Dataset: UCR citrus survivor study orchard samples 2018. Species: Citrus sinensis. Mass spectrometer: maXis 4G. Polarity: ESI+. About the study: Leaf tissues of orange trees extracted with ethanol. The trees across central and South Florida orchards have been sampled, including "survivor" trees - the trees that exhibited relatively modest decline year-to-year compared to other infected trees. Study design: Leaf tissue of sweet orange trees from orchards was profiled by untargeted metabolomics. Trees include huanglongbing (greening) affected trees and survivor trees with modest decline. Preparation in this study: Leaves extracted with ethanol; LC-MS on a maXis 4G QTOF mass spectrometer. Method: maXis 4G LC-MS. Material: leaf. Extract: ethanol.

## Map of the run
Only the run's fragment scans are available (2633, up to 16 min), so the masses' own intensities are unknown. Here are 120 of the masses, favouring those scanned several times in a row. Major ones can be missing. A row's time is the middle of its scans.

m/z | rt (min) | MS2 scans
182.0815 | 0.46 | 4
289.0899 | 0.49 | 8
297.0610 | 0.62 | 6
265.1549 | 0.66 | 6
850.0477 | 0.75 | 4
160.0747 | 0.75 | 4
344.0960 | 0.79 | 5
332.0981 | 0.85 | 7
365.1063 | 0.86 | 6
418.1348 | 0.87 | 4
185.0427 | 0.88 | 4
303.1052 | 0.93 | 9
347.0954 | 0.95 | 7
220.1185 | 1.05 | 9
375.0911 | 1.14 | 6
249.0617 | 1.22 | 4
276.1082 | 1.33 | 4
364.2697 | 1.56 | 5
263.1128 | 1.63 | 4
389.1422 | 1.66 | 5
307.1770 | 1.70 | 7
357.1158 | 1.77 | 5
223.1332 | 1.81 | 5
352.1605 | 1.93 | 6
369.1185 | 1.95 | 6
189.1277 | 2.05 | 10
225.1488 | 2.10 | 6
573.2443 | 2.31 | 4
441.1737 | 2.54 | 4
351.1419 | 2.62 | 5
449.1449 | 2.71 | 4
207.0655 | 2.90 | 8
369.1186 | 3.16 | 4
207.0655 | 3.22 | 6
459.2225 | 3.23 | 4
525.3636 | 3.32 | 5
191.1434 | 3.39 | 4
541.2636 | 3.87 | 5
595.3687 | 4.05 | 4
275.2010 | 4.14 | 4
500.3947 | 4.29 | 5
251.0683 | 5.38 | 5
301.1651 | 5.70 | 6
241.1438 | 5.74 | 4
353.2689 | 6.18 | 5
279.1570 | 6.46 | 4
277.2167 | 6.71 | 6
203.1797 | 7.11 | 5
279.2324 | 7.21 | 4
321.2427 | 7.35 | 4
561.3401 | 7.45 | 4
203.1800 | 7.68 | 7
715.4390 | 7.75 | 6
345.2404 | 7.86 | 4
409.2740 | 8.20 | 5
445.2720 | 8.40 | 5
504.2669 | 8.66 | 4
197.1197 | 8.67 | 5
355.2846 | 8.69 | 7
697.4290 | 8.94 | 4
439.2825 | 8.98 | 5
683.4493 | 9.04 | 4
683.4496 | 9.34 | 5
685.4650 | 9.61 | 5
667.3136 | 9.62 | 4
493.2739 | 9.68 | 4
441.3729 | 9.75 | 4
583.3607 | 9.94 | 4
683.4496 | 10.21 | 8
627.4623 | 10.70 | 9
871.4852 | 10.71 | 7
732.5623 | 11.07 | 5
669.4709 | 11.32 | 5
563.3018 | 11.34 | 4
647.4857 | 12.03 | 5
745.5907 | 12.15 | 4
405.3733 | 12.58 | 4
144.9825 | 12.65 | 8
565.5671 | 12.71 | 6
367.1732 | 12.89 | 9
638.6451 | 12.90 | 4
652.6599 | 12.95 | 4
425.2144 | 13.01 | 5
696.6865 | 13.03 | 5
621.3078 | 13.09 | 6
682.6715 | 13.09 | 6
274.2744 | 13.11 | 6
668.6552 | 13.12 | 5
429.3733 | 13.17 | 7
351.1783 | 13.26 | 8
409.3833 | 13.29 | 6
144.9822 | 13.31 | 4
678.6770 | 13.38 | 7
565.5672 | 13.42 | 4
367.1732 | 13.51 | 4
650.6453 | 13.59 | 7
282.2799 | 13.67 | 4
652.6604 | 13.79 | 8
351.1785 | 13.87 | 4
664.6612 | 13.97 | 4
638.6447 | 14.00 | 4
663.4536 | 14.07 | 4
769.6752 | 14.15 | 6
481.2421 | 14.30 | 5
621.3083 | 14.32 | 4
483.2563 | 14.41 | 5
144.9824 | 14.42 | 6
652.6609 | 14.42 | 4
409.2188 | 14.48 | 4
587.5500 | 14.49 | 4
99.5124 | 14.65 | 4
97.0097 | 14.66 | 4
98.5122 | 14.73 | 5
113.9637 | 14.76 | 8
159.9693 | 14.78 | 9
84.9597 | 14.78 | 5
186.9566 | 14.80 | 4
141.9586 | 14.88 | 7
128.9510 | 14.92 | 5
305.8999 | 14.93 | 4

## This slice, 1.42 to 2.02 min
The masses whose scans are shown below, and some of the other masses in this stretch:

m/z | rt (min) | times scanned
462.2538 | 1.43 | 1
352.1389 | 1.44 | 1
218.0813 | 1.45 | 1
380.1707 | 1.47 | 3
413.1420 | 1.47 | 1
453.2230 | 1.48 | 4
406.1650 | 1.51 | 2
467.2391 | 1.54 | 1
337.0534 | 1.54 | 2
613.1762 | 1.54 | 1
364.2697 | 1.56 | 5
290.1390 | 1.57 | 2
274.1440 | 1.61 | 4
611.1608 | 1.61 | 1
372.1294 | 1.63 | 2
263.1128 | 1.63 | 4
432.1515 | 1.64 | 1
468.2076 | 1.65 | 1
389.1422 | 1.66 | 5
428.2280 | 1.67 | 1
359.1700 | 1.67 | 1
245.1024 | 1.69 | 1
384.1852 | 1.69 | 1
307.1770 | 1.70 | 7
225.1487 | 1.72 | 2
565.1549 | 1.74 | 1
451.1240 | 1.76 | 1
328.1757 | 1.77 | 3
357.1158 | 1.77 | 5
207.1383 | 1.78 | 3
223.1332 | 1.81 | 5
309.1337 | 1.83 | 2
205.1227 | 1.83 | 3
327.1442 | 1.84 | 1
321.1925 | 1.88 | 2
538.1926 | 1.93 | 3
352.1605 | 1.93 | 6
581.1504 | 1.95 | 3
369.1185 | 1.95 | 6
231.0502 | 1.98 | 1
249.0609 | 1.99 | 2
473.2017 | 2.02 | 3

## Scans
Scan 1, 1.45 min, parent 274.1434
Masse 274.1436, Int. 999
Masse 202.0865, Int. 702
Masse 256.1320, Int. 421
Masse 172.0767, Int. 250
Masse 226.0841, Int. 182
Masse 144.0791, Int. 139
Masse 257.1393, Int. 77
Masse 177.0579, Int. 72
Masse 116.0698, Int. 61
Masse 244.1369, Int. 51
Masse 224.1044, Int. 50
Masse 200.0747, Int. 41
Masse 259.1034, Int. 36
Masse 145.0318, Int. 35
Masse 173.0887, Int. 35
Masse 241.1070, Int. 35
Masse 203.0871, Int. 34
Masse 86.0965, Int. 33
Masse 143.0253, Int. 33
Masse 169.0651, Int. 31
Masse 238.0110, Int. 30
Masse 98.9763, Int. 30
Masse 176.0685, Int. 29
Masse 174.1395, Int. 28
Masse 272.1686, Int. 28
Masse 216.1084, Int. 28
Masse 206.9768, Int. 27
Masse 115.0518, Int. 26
Ion C16H20NO3+, likely [M+H]+ of C16H19NO3; structure open. Class: Quinolines and derivatives. A better scan would help confirm this.
Peaks: 86.0965 C5H12N+; 116.0698 C5H10NO2+; 169.0651 C12H9O+; 172.0767 C11H10NO+; 177.0579 C13H7N+•; 202.0865 C12H12NO2+ (loss of C4H8O); 274.1436 precursor
Structure candidates, most likely first: 0.08 Orijanone, COc1c(CC(=O)C(C)C)c(=O)n(C)c2ccccc12 as [M+H]+; 0.08 COc1c2c(nc3c(C)cccc13)OC(C(C)(C)O)C2 as [M+H]+ (in silico); 0.06 Edulinine, COc1c(CC(O)C(C)(C)O)c(=O)n(C)c2ccccc12 as [M+H-H2O]+; 0.03 COc1c(CC2OC2(C)C)c(=O)n(C)c2ccccc12 as [M+H]+; 0.75 not listed

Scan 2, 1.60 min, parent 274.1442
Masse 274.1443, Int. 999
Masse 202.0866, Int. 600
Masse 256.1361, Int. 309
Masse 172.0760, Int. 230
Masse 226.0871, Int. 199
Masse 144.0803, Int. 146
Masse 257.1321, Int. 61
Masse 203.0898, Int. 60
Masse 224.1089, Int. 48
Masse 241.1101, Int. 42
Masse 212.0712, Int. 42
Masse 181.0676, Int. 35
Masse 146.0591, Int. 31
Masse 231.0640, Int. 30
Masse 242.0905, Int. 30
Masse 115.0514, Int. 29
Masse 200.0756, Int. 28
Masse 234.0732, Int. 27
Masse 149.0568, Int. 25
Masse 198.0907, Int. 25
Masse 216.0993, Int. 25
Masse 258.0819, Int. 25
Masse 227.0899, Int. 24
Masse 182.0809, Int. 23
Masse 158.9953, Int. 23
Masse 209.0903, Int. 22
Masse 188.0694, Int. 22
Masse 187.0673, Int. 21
Ion formula C16H20NO3+; adduct and structure open. A better scan would help confirm this.
Peaks: 144.0803 C10H10N+; 172.0760 C11H10NO+; 198.0907 C13H12NO+ (loss of C3H8O2); 202.0866 C12H12NO2+ (loss of C4H8O); 212.0712 C13H10NO2+; 226.0871 C14H12NO2+; 274.1443 precursor
Structure candidates, most likely first: 0.13 OC1CCC23CCN(Cc4cc5c(cc42)OCO5)C3C1 as [M+H]+; 0.11 Edulinine, COc1c(CC(O)C(C)(C)O)c(=O)n(C)c2ccccc12 as [M+H-H2O]+; 0.04 COc1c(C=CC(C)(C)O)c(=O)n(C)c2ccccc12 as [M+H]+; 0.03 C=C(C)C(O)Cc1c(OC)c2ccccc2n(C)c1=O as [M+H]+; 0.69 not listed

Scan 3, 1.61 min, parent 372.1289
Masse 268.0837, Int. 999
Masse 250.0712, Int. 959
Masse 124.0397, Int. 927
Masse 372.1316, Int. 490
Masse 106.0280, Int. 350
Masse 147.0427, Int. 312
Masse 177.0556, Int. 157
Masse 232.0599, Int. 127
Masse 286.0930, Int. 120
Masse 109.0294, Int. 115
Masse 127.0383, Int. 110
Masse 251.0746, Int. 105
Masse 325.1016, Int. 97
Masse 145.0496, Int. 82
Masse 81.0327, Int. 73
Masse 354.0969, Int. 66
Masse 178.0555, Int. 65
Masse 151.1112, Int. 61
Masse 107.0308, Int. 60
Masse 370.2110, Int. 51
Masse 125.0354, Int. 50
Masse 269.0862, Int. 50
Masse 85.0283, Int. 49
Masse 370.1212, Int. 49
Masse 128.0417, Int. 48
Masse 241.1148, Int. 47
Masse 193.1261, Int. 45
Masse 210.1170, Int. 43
Ion formula probably C16H22NO9+. A better scan would help confirm this.
Peaks: 81.0327 C5H5O+; 85.0283 C4H5O2+; 106.0280 C6H4NO+; 109.0294 C6H5O2+; 124.0397 C6H6NO2+; 127.0383 C6H7O3+; 145.0496 C6H9O4+; 151.1112 C10H15O+; 177.0556 C10H9O3+; 250.0712 C12H12NO5+; 286.0930 C12H16NO7+ (loss of C4H6O2); 372.1316 precursor

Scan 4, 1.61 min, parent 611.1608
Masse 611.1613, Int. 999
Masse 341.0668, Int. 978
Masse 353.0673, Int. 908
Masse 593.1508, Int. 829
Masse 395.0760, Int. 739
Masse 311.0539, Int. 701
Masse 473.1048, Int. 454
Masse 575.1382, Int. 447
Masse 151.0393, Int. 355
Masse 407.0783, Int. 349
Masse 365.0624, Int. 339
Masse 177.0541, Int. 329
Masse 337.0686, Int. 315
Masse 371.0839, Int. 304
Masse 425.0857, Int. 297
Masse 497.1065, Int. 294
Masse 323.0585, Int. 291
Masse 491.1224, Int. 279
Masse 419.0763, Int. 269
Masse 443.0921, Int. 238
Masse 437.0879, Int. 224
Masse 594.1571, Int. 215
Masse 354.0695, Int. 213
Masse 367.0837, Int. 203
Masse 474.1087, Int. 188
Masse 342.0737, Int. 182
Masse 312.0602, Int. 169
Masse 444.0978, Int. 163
Ion formula C27H31O16+; adduct and structure open.

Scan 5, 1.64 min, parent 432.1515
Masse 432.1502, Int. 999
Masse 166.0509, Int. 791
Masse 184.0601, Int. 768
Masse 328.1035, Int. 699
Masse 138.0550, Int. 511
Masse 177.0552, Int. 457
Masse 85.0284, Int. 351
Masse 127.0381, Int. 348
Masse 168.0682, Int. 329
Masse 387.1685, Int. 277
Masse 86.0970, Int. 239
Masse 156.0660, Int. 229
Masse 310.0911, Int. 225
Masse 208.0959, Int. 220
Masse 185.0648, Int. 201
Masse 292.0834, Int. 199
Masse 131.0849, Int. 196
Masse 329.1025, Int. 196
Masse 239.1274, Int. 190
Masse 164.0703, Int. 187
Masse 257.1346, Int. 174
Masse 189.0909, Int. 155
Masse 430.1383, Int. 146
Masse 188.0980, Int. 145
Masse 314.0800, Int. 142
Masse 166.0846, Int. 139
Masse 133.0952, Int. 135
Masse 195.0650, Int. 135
By mass alone: 156.0660 C7H10NO3+, 138.0550 C7H8NO2+, 86.0970 C5H12N+, 85.0284 C4H5O2+. Commonly read as 86.0970 (leucine or isoleucine immonium), though other structures fit. No formula scored well. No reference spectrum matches.

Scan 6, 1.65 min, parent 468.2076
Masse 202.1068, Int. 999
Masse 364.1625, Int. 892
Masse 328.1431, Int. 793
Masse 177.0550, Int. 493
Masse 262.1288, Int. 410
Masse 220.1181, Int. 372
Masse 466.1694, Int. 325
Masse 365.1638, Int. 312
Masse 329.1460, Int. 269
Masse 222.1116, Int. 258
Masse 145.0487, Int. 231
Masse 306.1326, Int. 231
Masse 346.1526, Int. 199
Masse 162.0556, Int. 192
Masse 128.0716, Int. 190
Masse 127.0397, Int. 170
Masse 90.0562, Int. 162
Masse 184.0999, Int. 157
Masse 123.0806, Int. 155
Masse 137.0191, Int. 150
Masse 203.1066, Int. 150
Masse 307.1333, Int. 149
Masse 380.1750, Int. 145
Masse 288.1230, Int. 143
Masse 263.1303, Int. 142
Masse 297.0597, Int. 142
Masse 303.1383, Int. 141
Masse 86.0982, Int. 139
By mass alone: 127.0397 C6H7O3+, 123.0806 C8H11O+. No formula scored well. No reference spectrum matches.

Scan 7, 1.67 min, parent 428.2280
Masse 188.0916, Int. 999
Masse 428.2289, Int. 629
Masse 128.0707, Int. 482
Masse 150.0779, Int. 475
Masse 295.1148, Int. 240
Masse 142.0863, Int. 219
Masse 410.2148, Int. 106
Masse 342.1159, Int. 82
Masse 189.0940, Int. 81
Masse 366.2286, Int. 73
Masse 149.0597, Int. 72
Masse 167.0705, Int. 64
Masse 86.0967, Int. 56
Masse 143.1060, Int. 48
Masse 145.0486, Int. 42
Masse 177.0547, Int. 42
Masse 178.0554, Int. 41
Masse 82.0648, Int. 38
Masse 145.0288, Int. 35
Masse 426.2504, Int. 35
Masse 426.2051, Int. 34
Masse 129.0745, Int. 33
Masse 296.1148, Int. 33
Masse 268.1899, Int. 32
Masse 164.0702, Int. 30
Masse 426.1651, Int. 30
By mass alone: 150.0779 C6H8N5+, 142.0863 C7H12NO2+, 128.0707 C6H10NO2+, 86.0967 C5H12N+. No formula scored well. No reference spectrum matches.

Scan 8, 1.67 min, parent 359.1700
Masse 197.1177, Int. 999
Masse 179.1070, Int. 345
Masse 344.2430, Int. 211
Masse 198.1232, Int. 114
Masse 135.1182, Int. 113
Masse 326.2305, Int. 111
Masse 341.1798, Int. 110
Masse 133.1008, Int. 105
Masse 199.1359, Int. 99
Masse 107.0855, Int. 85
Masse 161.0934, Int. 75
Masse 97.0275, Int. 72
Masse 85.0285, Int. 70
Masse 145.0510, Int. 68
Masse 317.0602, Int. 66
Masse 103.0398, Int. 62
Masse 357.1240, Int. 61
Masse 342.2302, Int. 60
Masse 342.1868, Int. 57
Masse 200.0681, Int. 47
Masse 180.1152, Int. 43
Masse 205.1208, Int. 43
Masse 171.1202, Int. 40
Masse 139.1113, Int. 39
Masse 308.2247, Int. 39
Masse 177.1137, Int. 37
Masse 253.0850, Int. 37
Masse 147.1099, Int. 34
Ion C17H27O8+, likely [M+H]+ of C17H26O8; structure open.
Peaks: 85.0285 C4H5O2+; 97.0275 C5H5O2+; 103.0398 C4H7O3+; 107.0855 C8H11+; 133.1008 C10H13+; 179.1070 C11H15O2+; 197.1177 C11H17O3+
Structure candidates for C17H26O8 [M+H]+, most likely first: 0.39 CC1(C)CC(OC2OC(CO)C(O)C(O)C2O)CC2(C)OC(=O)C=C12; 0.61 not listed

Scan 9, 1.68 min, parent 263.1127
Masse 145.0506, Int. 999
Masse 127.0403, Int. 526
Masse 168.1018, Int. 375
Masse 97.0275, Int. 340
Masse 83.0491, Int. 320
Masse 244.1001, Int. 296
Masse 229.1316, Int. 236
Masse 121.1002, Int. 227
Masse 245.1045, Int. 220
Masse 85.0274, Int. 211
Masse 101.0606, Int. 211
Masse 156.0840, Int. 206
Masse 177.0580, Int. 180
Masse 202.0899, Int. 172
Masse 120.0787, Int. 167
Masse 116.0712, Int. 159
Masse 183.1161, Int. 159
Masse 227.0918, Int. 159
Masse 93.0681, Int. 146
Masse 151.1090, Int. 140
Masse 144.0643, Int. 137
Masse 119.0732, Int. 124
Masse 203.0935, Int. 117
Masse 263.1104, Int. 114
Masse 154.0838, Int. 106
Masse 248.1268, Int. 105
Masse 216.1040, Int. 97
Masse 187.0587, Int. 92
Ion formula probably C11H19O7+.

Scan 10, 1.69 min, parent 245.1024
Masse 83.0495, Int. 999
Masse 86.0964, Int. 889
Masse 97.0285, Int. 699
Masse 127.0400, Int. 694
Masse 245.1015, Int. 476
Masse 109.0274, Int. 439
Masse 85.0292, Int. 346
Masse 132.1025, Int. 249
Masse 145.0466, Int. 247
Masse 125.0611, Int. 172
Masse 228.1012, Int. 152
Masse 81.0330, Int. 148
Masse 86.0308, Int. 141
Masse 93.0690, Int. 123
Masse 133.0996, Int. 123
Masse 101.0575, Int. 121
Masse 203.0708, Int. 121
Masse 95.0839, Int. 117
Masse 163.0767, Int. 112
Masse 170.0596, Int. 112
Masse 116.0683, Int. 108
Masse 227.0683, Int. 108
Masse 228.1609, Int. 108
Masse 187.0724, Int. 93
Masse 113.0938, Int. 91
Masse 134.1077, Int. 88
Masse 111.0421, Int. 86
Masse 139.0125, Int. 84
Neutral losses: C6H10O5 to 83.0495. By mass alone: 97.0285 C5H5O2+, 86.0964 C5H12N+, 83.0495 C5H7O+. Commonly read as 86.0964 (leucine or isoleucine immonium), though other structures fit. No formula scored well. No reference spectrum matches.

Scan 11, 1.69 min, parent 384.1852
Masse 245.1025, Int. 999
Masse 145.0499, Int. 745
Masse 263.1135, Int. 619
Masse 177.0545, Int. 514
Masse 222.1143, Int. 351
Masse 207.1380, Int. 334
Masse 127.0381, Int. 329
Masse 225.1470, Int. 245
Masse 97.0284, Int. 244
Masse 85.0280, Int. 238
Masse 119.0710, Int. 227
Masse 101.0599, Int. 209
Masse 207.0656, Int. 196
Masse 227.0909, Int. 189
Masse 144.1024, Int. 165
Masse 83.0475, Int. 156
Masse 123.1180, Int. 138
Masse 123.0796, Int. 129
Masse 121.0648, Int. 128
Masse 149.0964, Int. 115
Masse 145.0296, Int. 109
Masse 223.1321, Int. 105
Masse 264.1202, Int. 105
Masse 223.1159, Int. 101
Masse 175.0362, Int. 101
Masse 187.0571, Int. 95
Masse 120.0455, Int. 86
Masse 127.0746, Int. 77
Ion C15H30NO10+, likely [M+NH4]+ of C15H26O10; structure open. Class: Saccharolipids.
Peaks: 85.0280 C4H5O2+; 97.0284 C5H5O2+; 101.0599 C5H9O2+; 119.0710 C5H11O3+; 121.0648 C8H9O+; 123.0796 C8H11O+; 127.0381 C6H7O3+; 127.0746 C7H11O2+; 145.0499 C6H9O4+; 149.0964 C10H13O+; 177.0545 C10H9O3+; 207.0656 C11H11O4+; 207.1380 C13H19O2+; 263.1135 C11H19O7+

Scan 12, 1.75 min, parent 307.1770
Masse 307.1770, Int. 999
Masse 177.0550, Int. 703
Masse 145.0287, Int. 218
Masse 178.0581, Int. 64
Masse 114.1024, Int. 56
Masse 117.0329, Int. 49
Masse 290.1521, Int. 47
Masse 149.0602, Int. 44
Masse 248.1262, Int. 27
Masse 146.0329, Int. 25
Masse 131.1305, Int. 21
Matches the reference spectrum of Feruloyl agmatine. Formula C15H22N4O3, ion [M+H]+, structure COc1cc(C=CC(=O)NCCCCN=C(N)N)ccc1O.
Peaks: 114.1024 C5H12N3+ from *CCCCN=C(N)N; 117.0329 C8H5O+; 145.0287 C9H5O2+; 149.0602 C9H9O2+ from *C=Cc1ccc(O)c(OC)c1; 177.0550 C10H9O3+ feruloyl acylium; 307.1770 precursor

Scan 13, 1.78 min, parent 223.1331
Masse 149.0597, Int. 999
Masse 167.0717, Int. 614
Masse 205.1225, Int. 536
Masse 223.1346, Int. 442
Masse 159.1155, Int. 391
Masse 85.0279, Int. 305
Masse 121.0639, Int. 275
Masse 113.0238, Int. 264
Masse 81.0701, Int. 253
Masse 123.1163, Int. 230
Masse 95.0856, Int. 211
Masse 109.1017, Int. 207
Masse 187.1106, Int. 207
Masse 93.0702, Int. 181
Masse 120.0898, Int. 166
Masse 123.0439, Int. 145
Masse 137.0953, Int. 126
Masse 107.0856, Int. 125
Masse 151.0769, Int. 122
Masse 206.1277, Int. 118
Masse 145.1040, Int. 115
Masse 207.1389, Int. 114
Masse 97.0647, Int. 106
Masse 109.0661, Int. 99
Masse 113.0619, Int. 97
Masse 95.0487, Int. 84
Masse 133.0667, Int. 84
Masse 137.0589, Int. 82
Ion formula C13H19O3+; adduct and structure open.
Peaks: 81.0701 C6H9+; 85.0279 C4H5O2+; 93.0702 C7H9+; 95.0487 C6H7O+; 95.0856 C7H11+; 97.0647 C6H9O+; 107.0856 C8H11+; 109.1017 C8H13+; 113.0238 C5H5O3+; 123.0439 C7H7O2+; 123.1163 C9H15+; 137.0589 C8H9O2+ (loss of C5H10O); 137.0953 C9H13O+ (loss of C4H6O2); 149.0597 C9H9O2+ (loss of C4H10O); 205.1225 C13H17O2+ (loss of H2O); 223.1346 precursor

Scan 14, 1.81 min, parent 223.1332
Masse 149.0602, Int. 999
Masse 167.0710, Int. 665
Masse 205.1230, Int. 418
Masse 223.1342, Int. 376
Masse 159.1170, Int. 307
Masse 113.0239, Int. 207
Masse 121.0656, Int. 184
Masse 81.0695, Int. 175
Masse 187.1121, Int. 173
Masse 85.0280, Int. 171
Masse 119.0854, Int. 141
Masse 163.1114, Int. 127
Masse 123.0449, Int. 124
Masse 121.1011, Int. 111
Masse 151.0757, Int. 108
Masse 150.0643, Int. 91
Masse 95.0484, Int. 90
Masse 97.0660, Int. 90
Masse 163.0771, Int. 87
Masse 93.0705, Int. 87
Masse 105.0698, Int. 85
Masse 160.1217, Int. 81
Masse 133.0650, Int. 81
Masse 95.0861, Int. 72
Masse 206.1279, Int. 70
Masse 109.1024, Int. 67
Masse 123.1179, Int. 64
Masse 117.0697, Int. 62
Ion formula C13H19O3+; adduct and structure open.
Peaks: 81.0695 C6H9+; 85.0280 C4H5O2+; 93.0705 C7H9+; 95.0484 C6H7O+; 95.0861 C7H11+; 105.0698 C8H9+; 113.0239 C5H5O3+; 117.0697 C9H9+; 119.0854 C9H11+; 121.0656 C8H9O+; 121.1011 C9H13+; 123.0449 C7H7O2+; 123.1179 C9H15+; 133.0650 C9H9O+ (loss of C4H10O2); 149.0602 C9H9O2+ (loss of C4H10O); 151.0757 C9H11O2+ (loss of C4H8O); 159.1170 C12H15+ (loss of CH2O2 + H2O); 163.1114 C11H15O+ (loss of C2H4O2); 167.0710 C9H11O3+ (loss of C4H8); 187.1121 C13H15O+ (loss of 2 H2O); 205.1230 C13H17O2+ (loss of H2O); 223.1342 precursor

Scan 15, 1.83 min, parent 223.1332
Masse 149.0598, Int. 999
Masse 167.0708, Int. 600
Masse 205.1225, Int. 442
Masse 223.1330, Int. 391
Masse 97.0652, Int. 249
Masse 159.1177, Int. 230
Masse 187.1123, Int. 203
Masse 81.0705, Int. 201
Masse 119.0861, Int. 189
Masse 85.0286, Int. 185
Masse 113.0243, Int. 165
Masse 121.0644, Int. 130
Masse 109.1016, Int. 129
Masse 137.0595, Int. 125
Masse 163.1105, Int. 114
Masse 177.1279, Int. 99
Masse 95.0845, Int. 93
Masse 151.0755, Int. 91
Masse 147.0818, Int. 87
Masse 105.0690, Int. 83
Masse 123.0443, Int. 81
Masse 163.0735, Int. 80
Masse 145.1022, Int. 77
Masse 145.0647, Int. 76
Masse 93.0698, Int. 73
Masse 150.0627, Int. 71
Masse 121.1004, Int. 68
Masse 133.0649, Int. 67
Ion formula C13H19O3+; adduct and structure open.
Peaks: 81.0705 C6H9+; 85.0286 C4H5O2+; 93.0698 C7H9+; 97.0652 C6H9O+; 105.0690 C8H9+; 109.1016 C8H13+; 113.0243 C5H5O3+; 119.0861 C9H11+; 121.0644 C8H9O+; 121.1004 C9H13+; 123.0443 C7H7O2+; 133.0649 C9H9O+ (loss of C4H10O2); 137.0595 C8H9O2+ (loss of C5H10O); 145.0647 C10H9O+; 145.1022 C11H13+ (loss of C2H6O3); 149.0598 C9H9O2+ (loss of C4H10O); 151.0755 C9H11O2+ (loss of C4H8O); 159.1177 C12H15+ (loss of CH2O2 + H2O); 167.0708 C9H11O3+ (loss of C4H8); 177.1279 C12H17O+ (loss of CH2O2); 187.1123 C13H15O+ (loss of 2 H2O); 205.1225 C13H17O2+ (loss of H2O); 223.1330 precursor

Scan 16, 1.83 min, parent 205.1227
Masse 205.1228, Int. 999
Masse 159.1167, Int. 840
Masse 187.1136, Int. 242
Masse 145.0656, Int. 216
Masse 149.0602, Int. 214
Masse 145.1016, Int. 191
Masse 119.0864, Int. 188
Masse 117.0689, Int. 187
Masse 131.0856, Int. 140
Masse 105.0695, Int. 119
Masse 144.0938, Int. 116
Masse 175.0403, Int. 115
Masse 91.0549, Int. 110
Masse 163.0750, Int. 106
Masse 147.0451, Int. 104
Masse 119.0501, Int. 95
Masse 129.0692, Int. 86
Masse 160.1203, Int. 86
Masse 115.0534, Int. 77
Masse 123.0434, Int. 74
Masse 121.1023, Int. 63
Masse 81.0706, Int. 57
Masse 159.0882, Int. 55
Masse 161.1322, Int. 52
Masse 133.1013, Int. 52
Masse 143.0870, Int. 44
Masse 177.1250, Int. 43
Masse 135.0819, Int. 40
Ion formula C13H17O2+; adduct and structure open.
Peaks: 81.0706 C6H9+; 91.0549 C7H7+; 105.0695 C8H9+; 115.0534 C9H7+ (loss of C4H10O2); 119.0501 C8H7O+ (loss of C5H10O); 119.0864 C9H11+ (loss of C4H6O2); 123.0434 C7H7O2+ (loss of C6H10); 129.0692 C10H9+ (loss of C3H8O2); 131.0856 C10H11+ (loss of C3H6O2); 133.1013 C10H13+ (loss of C3H4O2); 144.0938 C11H12+•; 145.0656 C10H9O+ (loss of C3H8O); 145.1016 C11H13+ (loss of C2H4O2); 147.0451 C9H7O2+ (loss of C4H10); 149.0602 C9H9O2+ (loss of C4H8); 159.1167 C12H15+ (loss of CH2O2); 161.1322 C12H17+ (loss of CO2); 163.0750 C10H11O2+ (loss of C3H6); 205.1228 precursor

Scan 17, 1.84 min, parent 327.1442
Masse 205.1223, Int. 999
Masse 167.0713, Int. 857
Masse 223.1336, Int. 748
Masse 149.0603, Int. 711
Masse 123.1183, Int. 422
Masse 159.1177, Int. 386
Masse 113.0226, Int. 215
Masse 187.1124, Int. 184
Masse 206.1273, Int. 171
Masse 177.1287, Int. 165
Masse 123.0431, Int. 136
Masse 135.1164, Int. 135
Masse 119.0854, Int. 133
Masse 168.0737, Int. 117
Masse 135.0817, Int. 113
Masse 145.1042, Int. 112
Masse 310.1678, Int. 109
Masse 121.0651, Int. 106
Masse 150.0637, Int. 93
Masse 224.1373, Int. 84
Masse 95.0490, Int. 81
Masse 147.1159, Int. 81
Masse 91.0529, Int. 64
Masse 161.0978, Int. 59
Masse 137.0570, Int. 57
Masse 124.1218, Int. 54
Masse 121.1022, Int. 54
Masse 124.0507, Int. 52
Ion formula probably C16H23O7+.
Peaks: 95.0490 C6H7O+; 113.0226 C5H5O3+; 119.0854 C9H11+; 121.0651 C8H9O+; 121.1022 C9H13+; 135.1164 C10H15+; 149.0603 C9H9O2+; 159.1177 C12H15+; 167.0713 C9H11O3+; 187.1124 C13H15O+; 205.1223 C13H17O2+; 223.1336 C13H19O3+

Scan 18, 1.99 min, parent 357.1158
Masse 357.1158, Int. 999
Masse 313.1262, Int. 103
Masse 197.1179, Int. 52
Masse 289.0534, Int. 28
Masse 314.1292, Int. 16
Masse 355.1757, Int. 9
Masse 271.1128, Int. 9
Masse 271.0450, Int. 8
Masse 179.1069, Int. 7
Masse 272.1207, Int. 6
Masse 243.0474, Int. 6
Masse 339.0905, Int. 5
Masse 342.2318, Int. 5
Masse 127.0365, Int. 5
Ion C14H22NaO9+, likely [M+Na]+ of C14H22O9; structure open.
Peaks: 127.0365 C4H8NaO3+; 179.1069 C11H15O2+; 197.1179 C11H17O3+; 243.0474 C8H12NaO7+; 289.0534 C9H14NaO9+ (loss of C5H8); 313.1262 C13H22NaO7+ (loss of CO2); 357.1158 precursor

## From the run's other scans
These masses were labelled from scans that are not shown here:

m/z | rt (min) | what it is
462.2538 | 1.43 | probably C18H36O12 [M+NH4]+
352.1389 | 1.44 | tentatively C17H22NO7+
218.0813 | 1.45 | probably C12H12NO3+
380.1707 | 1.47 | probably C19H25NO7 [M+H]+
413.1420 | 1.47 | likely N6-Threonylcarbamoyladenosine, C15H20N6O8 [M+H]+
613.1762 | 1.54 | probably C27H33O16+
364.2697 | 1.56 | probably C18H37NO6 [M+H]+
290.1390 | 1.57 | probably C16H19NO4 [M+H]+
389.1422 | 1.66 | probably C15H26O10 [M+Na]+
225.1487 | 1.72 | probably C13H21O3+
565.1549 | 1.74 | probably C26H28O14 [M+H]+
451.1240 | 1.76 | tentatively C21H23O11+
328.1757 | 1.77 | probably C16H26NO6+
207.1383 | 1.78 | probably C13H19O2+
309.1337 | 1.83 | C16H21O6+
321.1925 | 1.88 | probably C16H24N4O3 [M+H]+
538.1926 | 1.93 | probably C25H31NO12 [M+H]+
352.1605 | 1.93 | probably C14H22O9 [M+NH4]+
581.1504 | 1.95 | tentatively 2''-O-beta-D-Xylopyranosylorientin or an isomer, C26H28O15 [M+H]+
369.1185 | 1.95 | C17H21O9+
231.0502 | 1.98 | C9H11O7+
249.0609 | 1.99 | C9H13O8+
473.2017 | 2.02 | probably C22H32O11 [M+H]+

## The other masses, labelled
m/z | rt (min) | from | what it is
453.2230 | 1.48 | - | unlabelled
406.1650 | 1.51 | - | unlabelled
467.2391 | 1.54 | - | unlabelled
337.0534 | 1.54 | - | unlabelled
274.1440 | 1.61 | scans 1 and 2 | probably C16H19NO3 [M+H]+
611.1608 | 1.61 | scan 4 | probably C27H31O16+
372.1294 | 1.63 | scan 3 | tentatively C16H22NO9+
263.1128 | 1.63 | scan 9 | tentatively C11H19O7+
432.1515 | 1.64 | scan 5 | unlabelled
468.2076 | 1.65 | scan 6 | unlabelled
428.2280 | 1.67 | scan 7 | unlabelled
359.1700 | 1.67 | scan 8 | probably C17H26O8 [M+H]+
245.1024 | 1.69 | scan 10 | unlabelled
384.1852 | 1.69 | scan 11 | probably C15H26O10 [M+NH4]+
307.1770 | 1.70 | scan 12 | putatively Feruloyl agmatine, C15H22N4O3 [M+H]+
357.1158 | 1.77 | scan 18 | probably C14H22O9 [M+Na]+
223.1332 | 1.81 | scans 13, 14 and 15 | C13H19O3+
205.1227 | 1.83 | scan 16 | C13H17O2+
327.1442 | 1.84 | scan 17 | tentatively C16H23O7+